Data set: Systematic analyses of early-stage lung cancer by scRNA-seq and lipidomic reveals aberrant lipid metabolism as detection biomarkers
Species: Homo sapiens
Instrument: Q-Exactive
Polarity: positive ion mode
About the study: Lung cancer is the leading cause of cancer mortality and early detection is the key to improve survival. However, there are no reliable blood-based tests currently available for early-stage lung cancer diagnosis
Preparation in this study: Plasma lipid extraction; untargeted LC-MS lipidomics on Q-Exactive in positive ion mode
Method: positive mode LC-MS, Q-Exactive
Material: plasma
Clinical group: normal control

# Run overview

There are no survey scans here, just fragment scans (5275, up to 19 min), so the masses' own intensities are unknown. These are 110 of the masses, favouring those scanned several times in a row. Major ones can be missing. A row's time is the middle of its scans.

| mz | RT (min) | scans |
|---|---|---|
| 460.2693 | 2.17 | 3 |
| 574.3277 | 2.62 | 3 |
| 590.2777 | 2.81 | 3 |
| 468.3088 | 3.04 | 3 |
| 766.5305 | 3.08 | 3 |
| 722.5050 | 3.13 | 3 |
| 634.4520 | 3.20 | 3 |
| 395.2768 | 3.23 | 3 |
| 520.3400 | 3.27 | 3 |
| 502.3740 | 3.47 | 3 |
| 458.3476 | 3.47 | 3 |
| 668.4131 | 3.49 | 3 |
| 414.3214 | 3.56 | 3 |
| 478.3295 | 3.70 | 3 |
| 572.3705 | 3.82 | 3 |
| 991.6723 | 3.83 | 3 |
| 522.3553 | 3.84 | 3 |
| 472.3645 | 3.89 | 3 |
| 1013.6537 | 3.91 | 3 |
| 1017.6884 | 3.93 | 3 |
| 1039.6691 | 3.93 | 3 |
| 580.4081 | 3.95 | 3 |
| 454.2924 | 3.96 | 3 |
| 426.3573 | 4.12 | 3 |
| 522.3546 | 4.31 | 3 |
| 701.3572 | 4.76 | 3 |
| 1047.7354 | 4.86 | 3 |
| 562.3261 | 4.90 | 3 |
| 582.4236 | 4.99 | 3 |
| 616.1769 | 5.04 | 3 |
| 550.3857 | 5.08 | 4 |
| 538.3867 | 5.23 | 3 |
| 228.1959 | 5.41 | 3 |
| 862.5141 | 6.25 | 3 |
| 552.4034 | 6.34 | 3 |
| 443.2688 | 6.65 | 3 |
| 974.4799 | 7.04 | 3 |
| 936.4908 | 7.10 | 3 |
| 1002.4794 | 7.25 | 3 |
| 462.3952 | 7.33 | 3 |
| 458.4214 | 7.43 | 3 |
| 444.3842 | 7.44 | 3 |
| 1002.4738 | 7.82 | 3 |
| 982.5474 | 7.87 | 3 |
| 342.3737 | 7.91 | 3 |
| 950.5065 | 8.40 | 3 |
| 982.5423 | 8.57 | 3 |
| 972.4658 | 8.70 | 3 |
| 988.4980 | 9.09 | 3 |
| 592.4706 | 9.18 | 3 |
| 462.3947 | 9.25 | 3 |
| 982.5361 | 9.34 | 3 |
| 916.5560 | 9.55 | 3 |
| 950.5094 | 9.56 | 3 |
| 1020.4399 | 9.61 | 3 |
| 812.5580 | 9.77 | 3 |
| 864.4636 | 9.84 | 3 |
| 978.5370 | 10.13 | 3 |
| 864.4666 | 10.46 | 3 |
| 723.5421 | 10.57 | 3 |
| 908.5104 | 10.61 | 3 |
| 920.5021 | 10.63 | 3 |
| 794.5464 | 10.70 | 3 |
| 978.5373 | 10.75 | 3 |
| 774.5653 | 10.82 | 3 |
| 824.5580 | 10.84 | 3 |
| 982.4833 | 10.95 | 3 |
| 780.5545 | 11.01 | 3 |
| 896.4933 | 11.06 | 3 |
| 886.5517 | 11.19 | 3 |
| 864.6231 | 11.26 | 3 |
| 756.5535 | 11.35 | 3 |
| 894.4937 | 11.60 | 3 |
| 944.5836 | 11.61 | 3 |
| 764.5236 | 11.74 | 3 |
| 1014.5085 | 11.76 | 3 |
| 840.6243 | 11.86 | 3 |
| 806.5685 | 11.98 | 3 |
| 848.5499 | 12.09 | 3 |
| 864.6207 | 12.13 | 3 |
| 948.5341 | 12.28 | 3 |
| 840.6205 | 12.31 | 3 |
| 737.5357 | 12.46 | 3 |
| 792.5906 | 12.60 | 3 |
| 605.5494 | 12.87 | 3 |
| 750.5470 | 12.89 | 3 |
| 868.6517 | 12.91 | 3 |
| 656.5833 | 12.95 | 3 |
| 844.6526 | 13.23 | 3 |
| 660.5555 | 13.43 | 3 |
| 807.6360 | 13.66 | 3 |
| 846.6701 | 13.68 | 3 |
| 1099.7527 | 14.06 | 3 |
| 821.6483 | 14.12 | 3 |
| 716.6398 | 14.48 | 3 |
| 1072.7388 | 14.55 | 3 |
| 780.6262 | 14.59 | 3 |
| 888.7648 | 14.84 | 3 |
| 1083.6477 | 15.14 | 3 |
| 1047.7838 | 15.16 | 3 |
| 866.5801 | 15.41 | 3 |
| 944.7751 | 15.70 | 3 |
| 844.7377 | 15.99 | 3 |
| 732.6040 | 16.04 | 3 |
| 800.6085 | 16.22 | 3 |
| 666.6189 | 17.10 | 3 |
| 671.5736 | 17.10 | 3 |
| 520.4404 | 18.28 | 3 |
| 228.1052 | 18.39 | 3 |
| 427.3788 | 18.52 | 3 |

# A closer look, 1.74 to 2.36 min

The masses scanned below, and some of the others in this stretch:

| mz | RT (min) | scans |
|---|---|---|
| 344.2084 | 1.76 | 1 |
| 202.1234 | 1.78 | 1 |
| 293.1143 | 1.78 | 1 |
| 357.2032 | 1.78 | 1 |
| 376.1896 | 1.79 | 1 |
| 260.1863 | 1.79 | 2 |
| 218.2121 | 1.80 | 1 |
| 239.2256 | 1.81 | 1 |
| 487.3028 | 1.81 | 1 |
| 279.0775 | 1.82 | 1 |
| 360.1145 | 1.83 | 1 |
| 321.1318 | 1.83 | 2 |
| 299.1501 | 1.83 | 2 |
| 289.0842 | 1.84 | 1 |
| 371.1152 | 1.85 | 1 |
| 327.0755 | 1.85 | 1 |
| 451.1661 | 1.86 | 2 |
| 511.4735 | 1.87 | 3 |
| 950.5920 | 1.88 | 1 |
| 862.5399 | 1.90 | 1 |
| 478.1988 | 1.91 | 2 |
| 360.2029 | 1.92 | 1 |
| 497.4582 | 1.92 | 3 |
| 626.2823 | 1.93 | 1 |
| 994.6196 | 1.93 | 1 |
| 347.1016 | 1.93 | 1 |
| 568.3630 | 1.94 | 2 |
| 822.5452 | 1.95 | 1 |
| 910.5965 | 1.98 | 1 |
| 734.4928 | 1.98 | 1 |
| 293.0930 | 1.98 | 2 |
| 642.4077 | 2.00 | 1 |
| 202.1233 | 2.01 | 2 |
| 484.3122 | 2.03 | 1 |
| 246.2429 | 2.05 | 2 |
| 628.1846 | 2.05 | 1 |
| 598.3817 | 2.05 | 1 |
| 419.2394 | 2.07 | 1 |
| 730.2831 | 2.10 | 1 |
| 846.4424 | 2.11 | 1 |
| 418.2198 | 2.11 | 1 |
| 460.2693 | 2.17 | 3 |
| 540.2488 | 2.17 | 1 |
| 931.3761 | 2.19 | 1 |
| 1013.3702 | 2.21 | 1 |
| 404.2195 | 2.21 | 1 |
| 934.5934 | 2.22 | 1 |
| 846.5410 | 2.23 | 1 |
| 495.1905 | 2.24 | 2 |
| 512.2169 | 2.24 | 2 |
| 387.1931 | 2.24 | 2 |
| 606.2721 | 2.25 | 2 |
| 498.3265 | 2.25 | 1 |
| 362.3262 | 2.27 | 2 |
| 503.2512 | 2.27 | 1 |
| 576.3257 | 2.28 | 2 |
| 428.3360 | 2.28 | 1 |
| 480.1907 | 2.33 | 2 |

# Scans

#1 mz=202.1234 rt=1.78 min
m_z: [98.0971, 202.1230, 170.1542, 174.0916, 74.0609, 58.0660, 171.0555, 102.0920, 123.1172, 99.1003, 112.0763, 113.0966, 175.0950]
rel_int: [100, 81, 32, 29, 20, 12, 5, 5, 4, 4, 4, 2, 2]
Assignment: Best ion formula, uncertain: C13H16NO+. A better scan would help confirm this. Estimated probability 0.74.
Assigned peaks: 58.0660 C3H8N+ (loss of C10H8O); 74.0609 C3H8NO+ (loss of C10H8); 98.0971 C6H12N+ (loss of C7H4O); 102.0920 C5H12NO+ (loss of C8H4); 174.0916 C11H12NO+ (loss of C2H4); 202.1230 C13H16NO+ precursor
Structure candidates for C13H15NO [M+H]+, most likely first: 6-ethoxy-2,4-dimethylquinoline, CCOc1ccc2nc(C)cc(C)c2c1: 21%; none of these: 79%

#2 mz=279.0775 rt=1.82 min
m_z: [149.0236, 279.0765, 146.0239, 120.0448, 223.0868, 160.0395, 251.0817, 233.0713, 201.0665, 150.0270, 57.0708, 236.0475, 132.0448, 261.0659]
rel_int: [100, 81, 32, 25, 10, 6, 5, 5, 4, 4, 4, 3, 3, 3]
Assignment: Best ion formula, uncertain: C16H11N2O3+. Estimated probability 0.55.
Assigned peaks: 120.0448 C7H6NO+ (loss of C9H5NO2); 149.0236 C8H5O3+ (loss of C8H6N2); 160.0395 C9H6NO2+ (loss of C7H5NO); 223.0868 C14H11N2O+ (loss of C2O2); 233.0713 C15H9N2O+ (loss of CH2O2); 251.0817 C15H11N2O2+ (loss of CO); 279.0765 C16H11N2O3+ precursor

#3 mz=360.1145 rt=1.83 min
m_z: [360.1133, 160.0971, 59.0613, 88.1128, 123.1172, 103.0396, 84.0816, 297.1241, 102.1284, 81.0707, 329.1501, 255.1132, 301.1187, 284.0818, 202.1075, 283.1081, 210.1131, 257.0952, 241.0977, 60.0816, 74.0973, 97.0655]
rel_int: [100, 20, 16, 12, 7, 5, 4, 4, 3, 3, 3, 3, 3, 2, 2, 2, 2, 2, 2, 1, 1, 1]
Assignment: Low-mass fragments fit 123.1172 C9H15+, 103.0396 C4H7O3+, 102.1284 C6H16N+, 88.1128 C5H14N+, 84.0816 C5H10N+, 81.0707 C6H9+, 74.0973 C4H12N+, 60.0816 C3H10N+, 59.0613 C2H7N2+. Possible markers: 84.0816 (lysine or pipecolate immonium).

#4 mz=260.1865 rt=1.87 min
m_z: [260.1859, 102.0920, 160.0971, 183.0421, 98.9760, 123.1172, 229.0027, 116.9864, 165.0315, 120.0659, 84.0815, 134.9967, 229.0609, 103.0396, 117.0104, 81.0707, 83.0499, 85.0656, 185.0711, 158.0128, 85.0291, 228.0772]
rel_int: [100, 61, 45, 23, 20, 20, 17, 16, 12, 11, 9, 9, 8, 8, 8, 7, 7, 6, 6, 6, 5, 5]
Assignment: Best ion formula, uncertain: C13H26NO4+. Estimated probability 0.74.
Assigned peaks: 81.0707 C6H9+ (loss of C7H17NO4); 83.0499 C5H7O+ (loss of C8H19NO3); 84.0815 C5H10N+ (loss of C8H16O4); 85.0291 C4H5O2+ (loss of C9H21NO2); 85.0656 C5H9O+ (loss of C8H17NO3); 102.0920 C5H12NO+ (loss of C8H14O3); 103.0396 C4H7O3+ (loss of C9H19NO); 120.0659 C4H10NO3+ (loss of C9H16O); 123.1172 C9H15+ (loss of C4H11NO4); 160.0971 C7H14NO3+ (loss of C6H12O); 260.1859 C13H26NO4+ precursor

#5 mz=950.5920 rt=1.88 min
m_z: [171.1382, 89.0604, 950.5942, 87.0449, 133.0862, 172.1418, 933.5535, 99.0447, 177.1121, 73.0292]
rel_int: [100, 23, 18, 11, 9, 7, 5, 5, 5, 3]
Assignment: Low-mass fragments fit 89.0604 C4H9O2+, 87.0449 C4H7O2+. Possible markers: 89.0604 (polyethylene glycol unit).

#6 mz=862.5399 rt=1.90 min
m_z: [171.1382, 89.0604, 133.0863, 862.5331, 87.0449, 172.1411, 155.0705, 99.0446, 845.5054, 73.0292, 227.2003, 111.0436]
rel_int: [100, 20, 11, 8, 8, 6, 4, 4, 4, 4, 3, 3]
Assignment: Low-mass fragments fit 89.0604 C4H9O2+, 87.0449 C4H7O2+. Possible markers: 89.0604 (polyethylene glycol unit).

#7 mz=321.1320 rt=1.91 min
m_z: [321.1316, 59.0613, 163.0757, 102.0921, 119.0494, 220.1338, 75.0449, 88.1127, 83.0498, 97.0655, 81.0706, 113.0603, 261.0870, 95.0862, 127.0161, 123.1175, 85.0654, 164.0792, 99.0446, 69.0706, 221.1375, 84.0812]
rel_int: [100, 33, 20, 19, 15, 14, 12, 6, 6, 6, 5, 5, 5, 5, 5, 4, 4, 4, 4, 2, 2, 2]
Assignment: Best ion formula, uncertain: C15H22NaO6+. Another ion of the same compound would help confirm this. Estimated probability 0.68.
Assigned peaks: 69.0706 C5H9+; 75.0449 C3H7O2+; 81.0706 C6H9+; 83.0498 C5H7O+; 85.0654 C5H9O+; 95.0862 C7H11+; 97.0655 C6H9O+; 99.0446 C5H7O2+; 113.0603 C6H9O2+; 119.0494 C8H7O+; 123.1175 C9H15+ (loss of C6H7NaO6); 127.0161 C7H4NaO+ (loss of C8H18O5); 163.0757 C10H11O2+ (loss of C5H11NaO4); 321.1316 C15H22NaO6+ precursor

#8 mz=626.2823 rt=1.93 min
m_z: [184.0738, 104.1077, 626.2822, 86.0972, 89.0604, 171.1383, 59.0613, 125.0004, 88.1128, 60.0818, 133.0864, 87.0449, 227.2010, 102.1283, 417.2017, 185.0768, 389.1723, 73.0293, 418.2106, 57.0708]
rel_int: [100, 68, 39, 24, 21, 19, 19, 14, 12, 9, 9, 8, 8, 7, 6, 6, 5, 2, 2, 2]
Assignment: Low-mass fragments fit 104.1077 C5H14NO+, 102.1283 C6H16N+, 89.0604 C4H9O2+, 88.1128 C5H14N+, 87.0449 C4H7O2+, 86.0972 C5H12N+, 60.0818 C3H10N+, 59.0613 C2H7N2+. Possible markers: 104.1077 (choline), 89.0604 (polyethylene glycol unit). Tentative formulas, best first: C31H40N5O9+ 0.08.

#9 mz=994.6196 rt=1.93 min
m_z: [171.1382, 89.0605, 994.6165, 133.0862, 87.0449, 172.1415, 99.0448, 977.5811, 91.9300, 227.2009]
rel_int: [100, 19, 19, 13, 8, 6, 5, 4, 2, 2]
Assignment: Low-mass fragments fit 89.0605 C4H9O2+, 87.0449 C4H7O2+. Possible markers: 89.0605 (polyethylene glycol unit).

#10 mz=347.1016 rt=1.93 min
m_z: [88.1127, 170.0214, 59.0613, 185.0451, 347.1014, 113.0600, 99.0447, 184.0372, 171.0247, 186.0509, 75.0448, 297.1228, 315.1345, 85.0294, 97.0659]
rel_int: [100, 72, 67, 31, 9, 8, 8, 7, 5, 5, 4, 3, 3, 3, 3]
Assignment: Low-mass fragments fit 88.1127 C5H14N+, 59.0613 C2H7N2+.

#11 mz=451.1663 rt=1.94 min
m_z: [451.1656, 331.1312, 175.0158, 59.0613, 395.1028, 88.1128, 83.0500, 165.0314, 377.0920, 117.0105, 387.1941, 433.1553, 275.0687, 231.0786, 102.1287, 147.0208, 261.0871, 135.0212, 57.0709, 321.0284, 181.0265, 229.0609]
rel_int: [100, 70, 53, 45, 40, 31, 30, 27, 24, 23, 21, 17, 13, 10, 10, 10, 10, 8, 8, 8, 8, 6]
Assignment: Low-mass fragments fit 102.1287 C6H16N+, 88.1128 C5H14N+, 59.0613 C2H7N2+, 57.0709 C4H9+. Tentative formulas, best first: C21H28N2O7P+ 0.09.

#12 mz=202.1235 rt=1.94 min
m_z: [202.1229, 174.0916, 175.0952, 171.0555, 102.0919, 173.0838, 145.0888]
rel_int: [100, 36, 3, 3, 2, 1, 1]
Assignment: Best ion formula, uncertain: C13H16NO+. Estimated probability 0.58.
Assigned peaks: 102.0919 C5H12NO+ (loss of C8H4); 174.0916 C11H12NO+ (loss of C2H4); 202.1229 C13H16NO+ precursor
Structure candidates for C13H15NO [M+H]+, most likely first: 6-ethoxy-2,4-dimethylquinoline, CCOc1ccc2nc(C)cc(C)c2c1: 37%; none of these: 63%

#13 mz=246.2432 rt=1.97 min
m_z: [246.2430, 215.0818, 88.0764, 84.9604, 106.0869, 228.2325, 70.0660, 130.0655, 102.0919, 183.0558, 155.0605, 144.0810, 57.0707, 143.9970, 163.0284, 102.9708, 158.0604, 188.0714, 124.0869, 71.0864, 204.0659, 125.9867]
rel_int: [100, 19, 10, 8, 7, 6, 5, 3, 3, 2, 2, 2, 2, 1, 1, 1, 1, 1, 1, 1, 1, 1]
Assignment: Ion formula C14H32NO2+; adduct and structure open.

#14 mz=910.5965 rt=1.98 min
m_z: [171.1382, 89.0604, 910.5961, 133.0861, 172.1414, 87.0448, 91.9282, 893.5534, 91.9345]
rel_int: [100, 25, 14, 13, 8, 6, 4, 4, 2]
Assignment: Best ion formula, uncertain: C42H88NO19+. Estimated probability 0.65.
Assigned peaks: 87.0448 C4H7O2+; 89.0604 C4H9O2+; 133.0861 C6H13O3+; 171.1382 C10H19O2+; 910.5961 C42H88NO19+ precursor
Structure candidates for C42H84O19 [M+NH4]+, most likely first: CCCCCCCC(=O)OCCOCCOCCOCCOCCOCCOCCOCCOCCOCCOCCOCCOCCOCCOCCOCCOCCO: 24%; CCCCC(CC)C(=O)OCCOCCOCCOCCOCCOCCOCCOCCOCCOCCOCCOCCOCCOCCOCCOCCOCCO (in silico): 4%; none of these: 72%

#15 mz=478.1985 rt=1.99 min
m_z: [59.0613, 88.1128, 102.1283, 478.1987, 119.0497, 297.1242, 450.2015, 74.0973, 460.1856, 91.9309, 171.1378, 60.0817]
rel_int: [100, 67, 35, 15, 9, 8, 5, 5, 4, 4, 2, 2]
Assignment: Low-mass fragments fit 102.1283 C6H16N+, 88.1128 C5H14N+, 59.0613 C2H7N2+. Tentative formulas, best first: C26H28N3O6+ 0.22.

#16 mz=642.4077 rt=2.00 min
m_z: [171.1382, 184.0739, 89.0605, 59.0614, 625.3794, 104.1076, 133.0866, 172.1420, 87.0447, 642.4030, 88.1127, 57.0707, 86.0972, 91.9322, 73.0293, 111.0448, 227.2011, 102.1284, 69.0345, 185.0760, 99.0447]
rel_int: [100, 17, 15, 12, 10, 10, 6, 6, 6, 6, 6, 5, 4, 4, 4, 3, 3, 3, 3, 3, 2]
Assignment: Low-mass fragments fit 104.1076 C5H14NO+, 89.0605 C4H9O2+, 88.1127 C5H14N+, 87.0447 C4H7O2+, 59.0614 C2H7N2+, 57.0707 C4H9+. Possible markers: 89.0605 (polyethylene glycol unit). Tentative formulas, best first: C31H56N5O9+ 0.15.

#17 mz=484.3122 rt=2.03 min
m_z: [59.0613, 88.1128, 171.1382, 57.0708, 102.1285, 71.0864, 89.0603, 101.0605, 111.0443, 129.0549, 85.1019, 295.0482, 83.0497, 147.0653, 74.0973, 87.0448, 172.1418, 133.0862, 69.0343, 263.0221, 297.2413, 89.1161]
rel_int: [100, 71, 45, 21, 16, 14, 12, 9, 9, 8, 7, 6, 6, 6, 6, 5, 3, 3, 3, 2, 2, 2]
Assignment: Low-mass fragments fit 102.1285 C6H16N+, 89.0603 C4H9O2+, 88.1128 C5H14N+, 87.0448 C4H7O2+, 85.1019 C6H13+, 74.0973 C4H12N+, 71.0864 C5H11+, 59.0613 C2H7N2+, 57.0708 C4H9+.

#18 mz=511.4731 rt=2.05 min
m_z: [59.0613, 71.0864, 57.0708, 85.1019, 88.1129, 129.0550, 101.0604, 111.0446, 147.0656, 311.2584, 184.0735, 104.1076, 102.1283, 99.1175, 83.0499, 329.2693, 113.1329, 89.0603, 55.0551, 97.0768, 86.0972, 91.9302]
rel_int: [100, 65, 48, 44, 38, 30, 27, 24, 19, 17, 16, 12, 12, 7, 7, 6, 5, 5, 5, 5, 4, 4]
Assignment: Ion formula C32H63O4+; adduct and structure open. Estimated probability 0.98.
Assigned peaks: 55.0551 C4H7+; 57.0708 C4H9+; 71.0864 C5H11+; 83.0499 C5H7O+; 85.1019 C6H13+; 99.1175 C7H15+; 101.0604 C5H9O2+; 111.0446 C6H7O2+; 113.1329 C8H17+; 129.0550 C6H9O3+; 147.0656 C6H11O4+; 311.2584 C19H35O3+; 329.2693 C19H37O4+ (loss of C13H26)

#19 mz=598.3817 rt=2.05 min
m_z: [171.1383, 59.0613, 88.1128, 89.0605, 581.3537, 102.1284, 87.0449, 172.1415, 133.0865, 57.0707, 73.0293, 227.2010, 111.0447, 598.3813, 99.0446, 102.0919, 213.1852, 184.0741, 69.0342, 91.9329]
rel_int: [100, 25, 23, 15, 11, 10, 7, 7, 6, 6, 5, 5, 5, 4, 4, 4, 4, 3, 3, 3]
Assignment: Low-mass fragments fit 102.1284 C6H16N+, 89.0605 C4H9O2+, 88.1128 C5H14N+, 87.0449 C4H7O2+, 73.0293 C3H5O2+, 59.0613 C2H7N2+, 57.0707 C4H9+. Tentative formulas, best first: C29H52N5O8+ 0.23; C34H52N3O6+ 0.09.

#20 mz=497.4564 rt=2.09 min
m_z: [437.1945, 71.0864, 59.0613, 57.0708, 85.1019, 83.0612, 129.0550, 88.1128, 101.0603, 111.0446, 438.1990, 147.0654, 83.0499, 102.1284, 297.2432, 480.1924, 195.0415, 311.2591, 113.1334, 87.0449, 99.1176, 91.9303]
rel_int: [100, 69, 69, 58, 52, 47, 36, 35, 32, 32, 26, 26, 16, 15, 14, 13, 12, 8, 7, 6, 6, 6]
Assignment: Best ion formula, uncertain: C31H61O4+. Estimated probability 0.80.
Assigned peaks: 57.0708 C4H9+; 71.0864 C5H11+; 83.0499 C5H7O+; 85.1019 C6H13+; 87.0449 C4H7O2+; 99.1176 C7H15+; 101.0603 C5H9O2+; 111.0446 C6H7O2+; 113.1334 C8H17+; 129.0550 C6H9O3+; 147.0654 C6H11O4+; 297.2432 C18H33O3+; 311.2591 C19H35O3+ (loss of C12H26O)

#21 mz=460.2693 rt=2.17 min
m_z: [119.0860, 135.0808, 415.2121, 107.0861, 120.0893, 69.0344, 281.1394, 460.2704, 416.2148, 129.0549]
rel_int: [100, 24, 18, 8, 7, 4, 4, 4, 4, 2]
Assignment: Losses from the precursor: C2H7N to 415.2121. Tentative formulas, best first: C26H38NO6+ 0.62. If C26H38NO6+: fragment formulas: 415.2121 C24H31O6+, 281.1394 C15H21O5+, 135.0808 C9H11O+, 119.0860 C9H11+, 107.0861 C8H11+, 69.0344 C4H5O+. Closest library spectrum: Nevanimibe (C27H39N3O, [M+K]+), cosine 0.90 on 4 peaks; too weak to name it.

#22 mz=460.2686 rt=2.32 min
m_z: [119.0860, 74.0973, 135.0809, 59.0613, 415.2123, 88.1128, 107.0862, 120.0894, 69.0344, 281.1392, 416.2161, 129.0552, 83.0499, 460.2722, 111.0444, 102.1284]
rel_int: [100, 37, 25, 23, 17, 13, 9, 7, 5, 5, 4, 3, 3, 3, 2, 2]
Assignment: Losses from the precursor: C2H7N to 415.2123. Low-mass fragments fit 119.0860 C9H11+, 107.0862 C8H11+, 88.1128 C5H14N+, 74.0973 C4H12N+, 59.0613 C2H7N2+. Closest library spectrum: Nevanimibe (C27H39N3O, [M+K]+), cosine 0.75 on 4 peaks; too weak to name it.

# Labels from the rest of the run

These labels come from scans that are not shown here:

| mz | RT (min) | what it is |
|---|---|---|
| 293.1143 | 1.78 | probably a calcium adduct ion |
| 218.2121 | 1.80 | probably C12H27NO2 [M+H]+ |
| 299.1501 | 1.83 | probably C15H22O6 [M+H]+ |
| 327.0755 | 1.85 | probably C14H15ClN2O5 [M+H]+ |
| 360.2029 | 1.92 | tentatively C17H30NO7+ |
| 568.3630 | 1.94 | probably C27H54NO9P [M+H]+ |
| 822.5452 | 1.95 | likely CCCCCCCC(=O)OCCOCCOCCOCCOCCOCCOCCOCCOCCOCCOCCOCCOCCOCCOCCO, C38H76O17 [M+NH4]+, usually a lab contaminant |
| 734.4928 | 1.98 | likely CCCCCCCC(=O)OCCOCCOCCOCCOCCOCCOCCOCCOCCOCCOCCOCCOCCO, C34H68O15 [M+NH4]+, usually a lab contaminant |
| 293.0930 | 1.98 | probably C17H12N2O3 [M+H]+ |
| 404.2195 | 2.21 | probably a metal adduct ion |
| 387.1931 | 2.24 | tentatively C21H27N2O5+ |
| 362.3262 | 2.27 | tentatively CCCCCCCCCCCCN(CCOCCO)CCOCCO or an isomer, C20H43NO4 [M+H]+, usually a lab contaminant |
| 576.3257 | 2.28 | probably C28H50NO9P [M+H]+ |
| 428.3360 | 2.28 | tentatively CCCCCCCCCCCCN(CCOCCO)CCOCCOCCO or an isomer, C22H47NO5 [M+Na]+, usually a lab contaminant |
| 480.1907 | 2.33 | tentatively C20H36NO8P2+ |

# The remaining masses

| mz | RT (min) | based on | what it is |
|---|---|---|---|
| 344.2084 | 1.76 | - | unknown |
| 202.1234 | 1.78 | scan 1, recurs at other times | tentatively C13H16NO+ (perhaps background, or a peak's tail) |
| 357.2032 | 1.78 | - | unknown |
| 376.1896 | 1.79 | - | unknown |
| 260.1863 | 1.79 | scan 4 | tentatively C13H26NO4+ |
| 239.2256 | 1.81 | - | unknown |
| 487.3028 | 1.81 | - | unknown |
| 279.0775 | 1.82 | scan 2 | tentatively C16H11N2O3+ |
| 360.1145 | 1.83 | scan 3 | unknown |
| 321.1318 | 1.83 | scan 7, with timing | probably [M+Na]+ of the molecule that gives 299.1501 (C15H22O6) |
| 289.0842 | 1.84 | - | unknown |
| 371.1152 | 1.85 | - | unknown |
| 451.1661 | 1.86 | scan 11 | unknown |
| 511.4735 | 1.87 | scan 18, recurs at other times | C32H63O4+ (perhaps background, or a peak's tail) |
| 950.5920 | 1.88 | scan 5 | unknown |
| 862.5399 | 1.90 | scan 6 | unknown |
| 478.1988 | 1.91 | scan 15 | unknown |
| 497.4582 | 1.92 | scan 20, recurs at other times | tentatively C31H61O4+ (perhaps background, or a peak's tail) |
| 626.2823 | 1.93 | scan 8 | unknown |
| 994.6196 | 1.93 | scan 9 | unknown |
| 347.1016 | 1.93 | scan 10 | unknown |
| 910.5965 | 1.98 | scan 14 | tentatively C42H88NO19+ |
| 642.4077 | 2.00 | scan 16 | unknown |
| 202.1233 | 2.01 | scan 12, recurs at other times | tentatively C13H16NO+ (perhaps background, or a peak's tail) |
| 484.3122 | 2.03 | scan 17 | unknown |
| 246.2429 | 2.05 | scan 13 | probably C14H32NO2+ |
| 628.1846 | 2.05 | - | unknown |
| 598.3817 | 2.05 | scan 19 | unknown |
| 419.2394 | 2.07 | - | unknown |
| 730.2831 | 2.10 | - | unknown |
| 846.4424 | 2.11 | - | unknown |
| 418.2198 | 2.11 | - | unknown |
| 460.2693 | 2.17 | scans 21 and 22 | unknown |
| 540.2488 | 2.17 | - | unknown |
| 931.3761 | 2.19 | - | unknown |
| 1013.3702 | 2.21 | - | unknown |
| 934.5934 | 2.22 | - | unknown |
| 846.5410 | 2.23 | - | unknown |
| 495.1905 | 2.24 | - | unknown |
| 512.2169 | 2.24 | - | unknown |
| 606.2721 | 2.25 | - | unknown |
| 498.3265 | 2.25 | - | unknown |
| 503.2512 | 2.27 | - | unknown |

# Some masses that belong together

- At 1.83 min, 2 masses probably come from one molecule, C15H22O6: 299.1501 [M+H]+ and 321.1318 [M+Na]+.